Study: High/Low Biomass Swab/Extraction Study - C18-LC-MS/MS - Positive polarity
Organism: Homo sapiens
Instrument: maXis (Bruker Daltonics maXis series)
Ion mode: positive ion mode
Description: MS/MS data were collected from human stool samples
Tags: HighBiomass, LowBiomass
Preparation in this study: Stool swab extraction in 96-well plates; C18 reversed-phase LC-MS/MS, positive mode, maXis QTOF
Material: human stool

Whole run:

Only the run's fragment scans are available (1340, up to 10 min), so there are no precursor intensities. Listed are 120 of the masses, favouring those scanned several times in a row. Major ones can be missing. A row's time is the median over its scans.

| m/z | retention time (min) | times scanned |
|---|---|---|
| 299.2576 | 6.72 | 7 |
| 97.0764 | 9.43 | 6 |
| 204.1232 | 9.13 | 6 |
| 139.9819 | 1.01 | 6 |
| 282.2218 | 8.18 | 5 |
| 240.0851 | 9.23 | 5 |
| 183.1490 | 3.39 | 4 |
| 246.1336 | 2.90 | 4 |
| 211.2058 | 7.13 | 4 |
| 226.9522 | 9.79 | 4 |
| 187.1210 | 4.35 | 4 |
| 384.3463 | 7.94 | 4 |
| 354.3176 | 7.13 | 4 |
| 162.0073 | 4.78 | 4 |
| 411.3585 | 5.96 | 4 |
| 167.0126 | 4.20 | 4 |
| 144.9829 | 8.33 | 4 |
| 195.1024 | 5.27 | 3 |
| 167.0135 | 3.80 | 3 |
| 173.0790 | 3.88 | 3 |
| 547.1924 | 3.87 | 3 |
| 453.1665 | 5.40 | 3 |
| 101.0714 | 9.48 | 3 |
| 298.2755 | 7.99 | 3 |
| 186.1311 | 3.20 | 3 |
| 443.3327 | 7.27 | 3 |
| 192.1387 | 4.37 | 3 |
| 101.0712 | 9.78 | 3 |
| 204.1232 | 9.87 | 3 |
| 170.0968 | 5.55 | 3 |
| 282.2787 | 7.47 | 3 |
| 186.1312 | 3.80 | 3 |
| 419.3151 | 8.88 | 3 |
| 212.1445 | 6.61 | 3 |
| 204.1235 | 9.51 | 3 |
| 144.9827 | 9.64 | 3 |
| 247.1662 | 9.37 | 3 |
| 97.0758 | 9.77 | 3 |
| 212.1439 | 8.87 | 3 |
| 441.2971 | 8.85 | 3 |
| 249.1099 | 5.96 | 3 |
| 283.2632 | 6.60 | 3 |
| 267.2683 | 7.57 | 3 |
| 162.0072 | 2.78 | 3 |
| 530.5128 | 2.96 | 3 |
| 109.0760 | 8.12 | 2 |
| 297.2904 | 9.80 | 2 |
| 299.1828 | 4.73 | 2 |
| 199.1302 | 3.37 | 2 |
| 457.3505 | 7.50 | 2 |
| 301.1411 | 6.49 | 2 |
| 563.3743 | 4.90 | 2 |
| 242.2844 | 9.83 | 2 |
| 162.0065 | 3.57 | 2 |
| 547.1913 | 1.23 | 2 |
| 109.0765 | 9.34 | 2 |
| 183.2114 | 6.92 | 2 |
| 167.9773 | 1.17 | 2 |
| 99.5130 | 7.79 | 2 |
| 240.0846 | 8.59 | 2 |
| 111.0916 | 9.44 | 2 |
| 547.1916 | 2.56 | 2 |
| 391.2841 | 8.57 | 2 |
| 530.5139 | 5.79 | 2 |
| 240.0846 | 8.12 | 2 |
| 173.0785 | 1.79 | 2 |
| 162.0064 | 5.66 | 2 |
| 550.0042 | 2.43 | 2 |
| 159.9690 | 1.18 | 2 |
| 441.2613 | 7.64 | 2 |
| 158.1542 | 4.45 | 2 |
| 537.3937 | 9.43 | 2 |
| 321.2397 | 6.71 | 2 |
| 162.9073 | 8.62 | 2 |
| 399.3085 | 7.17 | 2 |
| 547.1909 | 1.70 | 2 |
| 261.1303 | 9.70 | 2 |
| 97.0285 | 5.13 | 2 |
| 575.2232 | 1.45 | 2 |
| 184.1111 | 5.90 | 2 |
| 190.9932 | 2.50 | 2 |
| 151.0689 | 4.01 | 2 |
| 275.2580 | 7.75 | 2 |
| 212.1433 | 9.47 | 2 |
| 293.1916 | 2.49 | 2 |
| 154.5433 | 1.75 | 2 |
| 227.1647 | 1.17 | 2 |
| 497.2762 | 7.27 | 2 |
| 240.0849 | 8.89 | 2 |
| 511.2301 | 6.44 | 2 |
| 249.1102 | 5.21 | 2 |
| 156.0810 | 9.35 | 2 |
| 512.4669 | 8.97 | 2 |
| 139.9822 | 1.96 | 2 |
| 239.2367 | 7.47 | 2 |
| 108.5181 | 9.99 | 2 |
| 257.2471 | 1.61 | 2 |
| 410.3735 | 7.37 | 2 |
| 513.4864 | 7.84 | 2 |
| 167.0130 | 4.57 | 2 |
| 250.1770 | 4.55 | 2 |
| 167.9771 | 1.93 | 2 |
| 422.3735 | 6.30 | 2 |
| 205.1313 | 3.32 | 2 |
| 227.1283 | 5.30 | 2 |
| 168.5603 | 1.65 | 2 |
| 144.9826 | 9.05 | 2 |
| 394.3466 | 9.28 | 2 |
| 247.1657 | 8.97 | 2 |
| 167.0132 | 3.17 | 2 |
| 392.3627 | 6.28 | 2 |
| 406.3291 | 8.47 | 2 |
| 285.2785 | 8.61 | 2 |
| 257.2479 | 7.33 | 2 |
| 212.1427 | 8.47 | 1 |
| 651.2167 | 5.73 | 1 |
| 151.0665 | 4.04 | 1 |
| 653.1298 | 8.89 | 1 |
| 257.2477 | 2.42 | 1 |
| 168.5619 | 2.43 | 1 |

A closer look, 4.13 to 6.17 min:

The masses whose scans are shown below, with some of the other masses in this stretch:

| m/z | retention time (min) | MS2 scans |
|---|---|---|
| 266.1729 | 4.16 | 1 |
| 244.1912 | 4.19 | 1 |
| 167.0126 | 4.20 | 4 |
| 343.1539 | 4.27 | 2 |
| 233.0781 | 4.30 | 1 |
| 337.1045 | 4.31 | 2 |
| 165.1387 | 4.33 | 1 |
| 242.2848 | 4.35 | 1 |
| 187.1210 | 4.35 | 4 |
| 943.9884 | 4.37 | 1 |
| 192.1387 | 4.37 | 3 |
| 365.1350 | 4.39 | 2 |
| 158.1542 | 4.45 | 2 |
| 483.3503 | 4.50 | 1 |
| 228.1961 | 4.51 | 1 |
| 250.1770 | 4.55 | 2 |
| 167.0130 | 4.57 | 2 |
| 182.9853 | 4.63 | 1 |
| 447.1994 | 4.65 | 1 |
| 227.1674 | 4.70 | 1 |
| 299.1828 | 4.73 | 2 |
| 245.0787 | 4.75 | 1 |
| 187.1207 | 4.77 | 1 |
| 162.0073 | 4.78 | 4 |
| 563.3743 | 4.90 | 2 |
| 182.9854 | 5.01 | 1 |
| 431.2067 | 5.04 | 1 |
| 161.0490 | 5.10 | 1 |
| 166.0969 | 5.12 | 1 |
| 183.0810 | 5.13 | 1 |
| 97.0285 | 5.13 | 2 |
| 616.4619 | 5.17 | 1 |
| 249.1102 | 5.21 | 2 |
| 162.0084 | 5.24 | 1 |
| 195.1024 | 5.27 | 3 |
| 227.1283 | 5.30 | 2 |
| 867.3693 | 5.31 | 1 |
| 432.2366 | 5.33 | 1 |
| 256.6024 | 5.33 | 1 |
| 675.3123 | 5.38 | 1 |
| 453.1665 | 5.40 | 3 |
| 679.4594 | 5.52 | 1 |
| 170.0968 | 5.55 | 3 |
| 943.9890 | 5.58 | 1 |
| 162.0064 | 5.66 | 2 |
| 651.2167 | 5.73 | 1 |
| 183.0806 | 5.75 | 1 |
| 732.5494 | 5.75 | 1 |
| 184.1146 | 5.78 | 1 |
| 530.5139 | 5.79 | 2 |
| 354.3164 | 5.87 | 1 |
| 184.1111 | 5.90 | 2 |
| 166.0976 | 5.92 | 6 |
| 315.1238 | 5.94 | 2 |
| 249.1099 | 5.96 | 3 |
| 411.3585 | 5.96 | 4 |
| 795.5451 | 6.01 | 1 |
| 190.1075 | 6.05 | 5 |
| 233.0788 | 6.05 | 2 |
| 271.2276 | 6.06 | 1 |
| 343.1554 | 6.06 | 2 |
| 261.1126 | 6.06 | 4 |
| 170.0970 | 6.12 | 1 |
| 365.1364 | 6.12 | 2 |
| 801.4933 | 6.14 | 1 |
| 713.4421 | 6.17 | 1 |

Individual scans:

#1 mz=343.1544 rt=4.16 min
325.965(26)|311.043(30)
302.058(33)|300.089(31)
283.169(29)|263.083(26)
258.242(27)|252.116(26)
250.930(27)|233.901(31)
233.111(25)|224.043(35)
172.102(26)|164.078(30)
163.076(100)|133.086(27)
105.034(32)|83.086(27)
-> Tentative composition C20H23O5+. Some main peaks are unassigned, so the spectrum may be mixed.

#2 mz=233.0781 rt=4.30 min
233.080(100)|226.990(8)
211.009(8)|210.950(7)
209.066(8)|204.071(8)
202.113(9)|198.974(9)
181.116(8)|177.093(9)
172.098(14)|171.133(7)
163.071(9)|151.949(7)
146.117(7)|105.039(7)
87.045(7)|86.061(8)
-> Tentative composition C11H14NaO4+. This ion alone may not settle the call.

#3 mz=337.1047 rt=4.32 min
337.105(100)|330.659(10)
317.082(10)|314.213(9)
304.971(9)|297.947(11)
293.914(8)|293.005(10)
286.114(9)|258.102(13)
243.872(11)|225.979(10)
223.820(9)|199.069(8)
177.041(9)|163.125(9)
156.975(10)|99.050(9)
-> Tentative composition C18H18NaO5+. This ion alone may not settle the call.

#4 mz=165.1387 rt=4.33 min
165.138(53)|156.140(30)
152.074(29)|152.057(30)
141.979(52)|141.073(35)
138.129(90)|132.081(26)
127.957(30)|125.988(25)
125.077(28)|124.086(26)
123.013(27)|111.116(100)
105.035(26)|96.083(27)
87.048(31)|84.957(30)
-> Tentative composition C10H17N2+. Some main peaks are unassigned, so the spectrum may be mixed.

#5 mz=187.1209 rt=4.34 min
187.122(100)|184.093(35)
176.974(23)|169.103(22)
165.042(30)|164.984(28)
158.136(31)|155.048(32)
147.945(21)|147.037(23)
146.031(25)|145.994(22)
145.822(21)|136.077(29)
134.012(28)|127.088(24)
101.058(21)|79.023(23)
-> Tentative composition C10H16N2Na+. This ion alone may not settle the call. Some main peaks are unassigned, so the spectrum may be mixed.

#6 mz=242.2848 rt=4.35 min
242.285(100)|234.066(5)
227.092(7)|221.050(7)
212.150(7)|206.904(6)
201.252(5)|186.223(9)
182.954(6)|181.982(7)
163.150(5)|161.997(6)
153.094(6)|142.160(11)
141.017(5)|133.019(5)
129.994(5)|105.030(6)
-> [M]+ of C16H36N; best candidate, uncertain: Tetrabutylammonium, CCCC[N+](CCCC)(CCCC)CCCC.

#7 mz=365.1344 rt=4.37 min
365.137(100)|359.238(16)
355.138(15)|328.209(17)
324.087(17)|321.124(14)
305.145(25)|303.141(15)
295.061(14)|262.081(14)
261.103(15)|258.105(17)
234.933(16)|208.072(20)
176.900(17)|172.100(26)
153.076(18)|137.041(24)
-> Ion formula C20H22NaO5+; adduct and structure open. This ion alone may not settle the call. Some main peaks are unassigned, so the spectrum may be mixed.

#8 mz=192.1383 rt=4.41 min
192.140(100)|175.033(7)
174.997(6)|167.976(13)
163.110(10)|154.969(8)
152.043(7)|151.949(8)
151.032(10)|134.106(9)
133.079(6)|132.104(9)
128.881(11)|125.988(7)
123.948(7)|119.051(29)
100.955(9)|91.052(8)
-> Tentative composition C12H18NO+.

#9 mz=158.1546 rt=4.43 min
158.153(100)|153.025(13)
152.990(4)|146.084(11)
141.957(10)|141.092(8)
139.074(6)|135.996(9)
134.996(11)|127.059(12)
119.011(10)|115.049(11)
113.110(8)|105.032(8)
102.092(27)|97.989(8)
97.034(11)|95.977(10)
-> Tentative composition C9H20NO+. This scan alone may not settle the call.

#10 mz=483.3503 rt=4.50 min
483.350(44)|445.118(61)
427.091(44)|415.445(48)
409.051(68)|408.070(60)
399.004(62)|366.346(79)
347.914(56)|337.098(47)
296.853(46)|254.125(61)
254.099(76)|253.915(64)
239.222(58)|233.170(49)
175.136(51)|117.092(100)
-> Tentative composition C24H51O9+. This scan alone may not settle the call. Some main peaks are unassigned, so the spectrum may be mixed.

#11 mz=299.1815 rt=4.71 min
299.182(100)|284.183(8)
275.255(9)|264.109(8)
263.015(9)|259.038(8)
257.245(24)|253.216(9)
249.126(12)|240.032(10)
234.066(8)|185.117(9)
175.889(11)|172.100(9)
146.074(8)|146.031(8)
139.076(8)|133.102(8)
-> By mass alone: 133.102 C10H13+. Formula: undetermined. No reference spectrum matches.

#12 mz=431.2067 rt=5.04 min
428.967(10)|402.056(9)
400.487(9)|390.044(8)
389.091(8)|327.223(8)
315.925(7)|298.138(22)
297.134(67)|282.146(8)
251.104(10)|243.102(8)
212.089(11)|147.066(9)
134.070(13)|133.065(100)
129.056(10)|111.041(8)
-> Formula: undetermined. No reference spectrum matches.

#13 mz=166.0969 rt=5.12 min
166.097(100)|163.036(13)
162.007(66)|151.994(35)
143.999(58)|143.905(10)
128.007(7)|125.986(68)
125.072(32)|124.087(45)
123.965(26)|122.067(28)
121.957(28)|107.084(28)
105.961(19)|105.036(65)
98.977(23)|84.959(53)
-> Losses from the precursor: C2H2O to 124.087. Formula: undetermined. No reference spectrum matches.

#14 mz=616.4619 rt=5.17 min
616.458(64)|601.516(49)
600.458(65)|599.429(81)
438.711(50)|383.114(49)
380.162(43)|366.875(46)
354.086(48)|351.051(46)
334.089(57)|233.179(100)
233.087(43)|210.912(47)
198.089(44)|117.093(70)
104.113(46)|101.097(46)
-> Tentative composition C30H66NO11+. This ion alone may not settle the call. Some main peaks are unassigned, so the spectrum may be mixed.

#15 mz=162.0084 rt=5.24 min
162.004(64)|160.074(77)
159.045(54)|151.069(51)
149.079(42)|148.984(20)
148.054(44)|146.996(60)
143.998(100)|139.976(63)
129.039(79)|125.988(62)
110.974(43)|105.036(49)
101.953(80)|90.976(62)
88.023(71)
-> Losses from the precursor: H2O to 143.998, 2 H2O to 125.988. Formula: undetermined. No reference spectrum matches.

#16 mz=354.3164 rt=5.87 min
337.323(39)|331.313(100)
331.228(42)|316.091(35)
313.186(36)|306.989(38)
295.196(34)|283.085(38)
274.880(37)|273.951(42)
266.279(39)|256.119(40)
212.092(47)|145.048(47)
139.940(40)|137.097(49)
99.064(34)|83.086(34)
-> By mass alone: 137.097 C9H13O+, 83.086 C6H11+. Formula: undetermined. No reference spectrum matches.

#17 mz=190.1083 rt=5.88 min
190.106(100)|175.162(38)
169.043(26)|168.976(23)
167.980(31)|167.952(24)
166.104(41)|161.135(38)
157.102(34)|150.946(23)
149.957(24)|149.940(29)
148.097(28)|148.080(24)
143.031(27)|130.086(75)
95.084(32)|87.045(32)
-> Tentative composition C8H16NO4+. Some main peaks are unassigned, so the spectrum may be mixed.

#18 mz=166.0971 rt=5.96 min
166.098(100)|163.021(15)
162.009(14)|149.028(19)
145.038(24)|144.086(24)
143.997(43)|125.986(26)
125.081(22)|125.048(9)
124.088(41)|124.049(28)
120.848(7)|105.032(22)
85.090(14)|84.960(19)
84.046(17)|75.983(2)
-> Losses from the precursor: C3H6 to 124.049. By mass alone: 84.046 C4H6NO+. Commonly read as 84.046 (glutamate or glutamine fragment), though other structures fit. Formula: undetermined. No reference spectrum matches.

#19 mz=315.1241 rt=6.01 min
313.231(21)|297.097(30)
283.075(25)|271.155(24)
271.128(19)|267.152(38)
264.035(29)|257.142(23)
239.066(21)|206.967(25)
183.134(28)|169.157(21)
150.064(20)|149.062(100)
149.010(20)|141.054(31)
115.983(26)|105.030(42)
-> Tentative composition C18H19O5+. This scan alone may not settle the call. Some main peaks are unassigned, so the spectrum may be mixed.

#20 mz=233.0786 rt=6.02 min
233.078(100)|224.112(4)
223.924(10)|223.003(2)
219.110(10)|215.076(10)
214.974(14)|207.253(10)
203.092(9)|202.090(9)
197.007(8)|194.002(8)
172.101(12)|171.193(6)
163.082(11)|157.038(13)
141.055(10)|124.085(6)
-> Tentative composition C11H14NaO4+. This ion alone may not settle the call.

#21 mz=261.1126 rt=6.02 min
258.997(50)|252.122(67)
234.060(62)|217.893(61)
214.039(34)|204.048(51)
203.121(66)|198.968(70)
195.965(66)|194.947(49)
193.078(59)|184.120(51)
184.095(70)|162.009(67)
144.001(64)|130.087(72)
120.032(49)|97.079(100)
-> Tentative composition C13H18NaO4+. This ion alone may not settle the call. Some main peaks are unassigned, so the spectrum may be mixed.

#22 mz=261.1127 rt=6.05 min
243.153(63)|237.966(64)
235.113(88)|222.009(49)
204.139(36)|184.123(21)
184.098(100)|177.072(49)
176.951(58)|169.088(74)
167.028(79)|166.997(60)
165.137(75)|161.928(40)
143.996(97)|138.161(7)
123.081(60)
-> Tentative composition C13H18NaO4+. This ion alone may not settle the call.

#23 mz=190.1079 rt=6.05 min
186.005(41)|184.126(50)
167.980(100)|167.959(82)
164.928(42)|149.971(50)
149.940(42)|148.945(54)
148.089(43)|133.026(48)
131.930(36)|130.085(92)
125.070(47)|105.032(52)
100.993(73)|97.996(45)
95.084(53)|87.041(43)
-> Tentative composition C8H16NO4+. This scan alone may not settle the call. Some main peaks are unassigned, so the spectrum may be mixed.

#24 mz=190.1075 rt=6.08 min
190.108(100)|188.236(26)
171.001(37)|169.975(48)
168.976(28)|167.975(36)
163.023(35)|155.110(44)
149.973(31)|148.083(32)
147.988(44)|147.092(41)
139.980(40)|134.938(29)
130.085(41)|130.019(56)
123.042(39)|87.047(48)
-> Tentative composition C8H16NO4+. This scan alone may not settle the call. Some main peaks are unassigned, so the spectrum may be mixed.

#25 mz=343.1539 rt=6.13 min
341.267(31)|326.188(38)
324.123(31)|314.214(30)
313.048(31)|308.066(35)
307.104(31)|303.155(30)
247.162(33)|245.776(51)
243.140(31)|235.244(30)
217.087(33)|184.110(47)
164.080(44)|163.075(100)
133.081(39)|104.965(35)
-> Tentative composition C20H23O5+. Some main peaks are unassigned, so the spectrum may be mixed.

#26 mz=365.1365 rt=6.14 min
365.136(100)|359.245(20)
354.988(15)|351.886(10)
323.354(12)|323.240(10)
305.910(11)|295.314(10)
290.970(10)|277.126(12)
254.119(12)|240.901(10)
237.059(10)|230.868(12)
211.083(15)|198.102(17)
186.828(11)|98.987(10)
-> Tentative composition C20H22NaO5+. This ion alone may not settle the call. Some main peaks are unassigned, so the spectrum may be mixed.

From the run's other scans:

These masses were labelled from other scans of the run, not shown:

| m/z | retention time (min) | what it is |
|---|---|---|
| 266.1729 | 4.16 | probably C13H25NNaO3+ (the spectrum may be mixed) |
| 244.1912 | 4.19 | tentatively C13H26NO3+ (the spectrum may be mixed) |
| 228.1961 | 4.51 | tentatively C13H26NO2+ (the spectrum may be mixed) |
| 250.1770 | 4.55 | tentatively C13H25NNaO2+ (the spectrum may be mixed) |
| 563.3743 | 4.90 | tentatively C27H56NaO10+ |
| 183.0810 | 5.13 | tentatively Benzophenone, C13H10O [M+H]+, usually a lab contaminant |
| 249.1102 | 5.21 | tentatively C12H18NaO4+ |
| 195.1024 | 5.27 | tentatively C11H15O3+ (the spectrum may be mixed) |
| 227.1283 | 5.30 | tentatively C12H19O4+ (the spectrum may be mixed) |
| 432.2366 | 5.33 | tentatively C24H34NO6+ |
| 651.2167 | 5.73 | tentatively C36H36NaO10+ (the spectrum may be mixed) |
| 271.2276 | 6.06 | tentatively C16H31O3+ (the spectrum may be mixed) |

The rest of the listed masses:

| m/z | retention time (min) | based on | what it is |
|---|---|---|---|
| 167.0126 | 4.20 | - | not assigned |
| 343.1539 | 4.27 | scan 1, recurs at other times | tentatively C20H23O5+ (the spectrum may be mixed) (perhaps background, or a peak's tail) |
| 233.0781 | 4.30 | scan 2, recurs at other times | tentatively C11H14NaO4+ (perhaps background, or a peak's tail) |
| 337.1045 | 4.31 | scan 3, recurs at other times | tentatively C18H18NaO5+ (perhaps background, or a peak's tail) |
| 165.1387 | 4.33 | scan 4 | tentatively C10H17N2+ (the spectrum may be mixed) |
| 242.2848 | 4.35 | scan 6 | tentatively Tetrabutylammonium, C16H36N [M]+, usually a lab contaminant |
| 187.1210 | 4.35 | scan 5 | tentatively C10H16N2Na+ (the spectrum may be mixed) |
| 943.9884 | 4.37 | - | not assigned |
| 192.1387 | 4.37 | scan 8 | tentatively C12H18NO+ |
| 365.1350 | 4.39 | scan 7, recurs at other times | probably C20H22NaO5+ (the spectrum may be mixed) (perhaps background, or a peak's tail) |
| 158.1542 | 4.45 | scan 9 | tentatively C9H20NO+ |
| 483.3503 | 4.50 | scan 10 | tentatively C24H51O9+ (the spectrum may be mixed) |
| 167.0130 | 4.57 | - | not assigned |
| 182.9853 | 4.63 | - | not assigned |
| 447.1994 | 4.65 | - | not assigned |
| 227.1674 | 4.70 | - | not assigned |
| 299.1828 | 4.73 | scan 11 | not assigned |
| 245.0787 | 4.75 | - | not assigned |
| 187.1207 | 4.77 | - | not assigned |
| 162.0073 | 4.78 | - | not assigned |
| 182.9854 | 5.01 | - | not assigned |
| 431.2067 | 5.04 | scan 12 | not assigned |
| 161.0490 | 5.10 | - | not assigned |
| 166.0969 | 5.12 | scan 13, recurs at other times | not assigned (perhaps background, or a peak's tail) |
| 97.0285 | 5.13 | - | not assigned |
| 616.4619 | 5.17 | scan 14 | tentatively C30H66NO11+ (the spectrum may be mixed) |
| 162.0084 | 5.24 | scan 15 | not assigned |
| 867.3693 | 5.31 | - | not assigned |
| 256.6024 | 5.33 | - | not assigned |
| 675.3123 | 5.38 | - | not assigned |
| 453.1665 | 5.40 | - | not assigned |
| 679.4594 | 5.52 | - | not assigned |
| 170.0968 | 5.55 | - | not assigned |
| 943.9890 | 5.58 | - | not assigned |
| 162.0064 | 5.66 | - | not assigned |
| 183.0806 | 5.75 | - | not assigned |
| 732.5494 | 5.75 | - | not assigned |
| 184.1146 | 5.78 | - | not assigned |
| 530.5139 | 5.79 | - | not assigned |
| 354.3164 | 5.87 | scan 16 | not assigned |
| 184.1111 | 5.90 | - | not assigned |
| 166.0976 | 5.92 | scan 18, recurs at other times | not assigned (perhaps background, or a peak's tail) |
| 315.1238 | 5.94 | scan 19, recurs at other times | tentatively C18H19O5+ (the spectrum may be mixed) (perhaps background, or a peak's tail) |
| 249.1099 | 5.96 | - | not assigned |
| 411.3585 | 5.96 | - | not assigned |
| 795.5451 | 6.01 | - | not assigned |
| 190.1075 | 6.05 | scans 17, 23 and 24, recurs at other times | tentatively C8H16NO4+ (the spectrum may be mixed) (perhaps background, or a peak's tail) |
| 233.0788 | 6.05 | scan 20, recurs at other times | tentatively C11H14NaO4+ (perhaps background, or a peak's tail) |
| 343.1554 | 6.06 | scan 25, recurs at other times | tentatively C20H23O5+ (the spectrum may be mixed) (perhaps background, or a peak's tail) |
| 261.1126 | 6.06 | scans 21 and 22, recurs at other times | tentatively C13H18NaO4+ (the spectrum may be mixed) (perhaps background, or a peak's tail) |
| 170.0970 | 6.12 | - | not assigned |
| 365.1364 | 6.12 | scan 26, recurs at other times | tentatively C20H22NaO5+ (the spectrum may be mixed) (perhaps background, or a peak's tail) |
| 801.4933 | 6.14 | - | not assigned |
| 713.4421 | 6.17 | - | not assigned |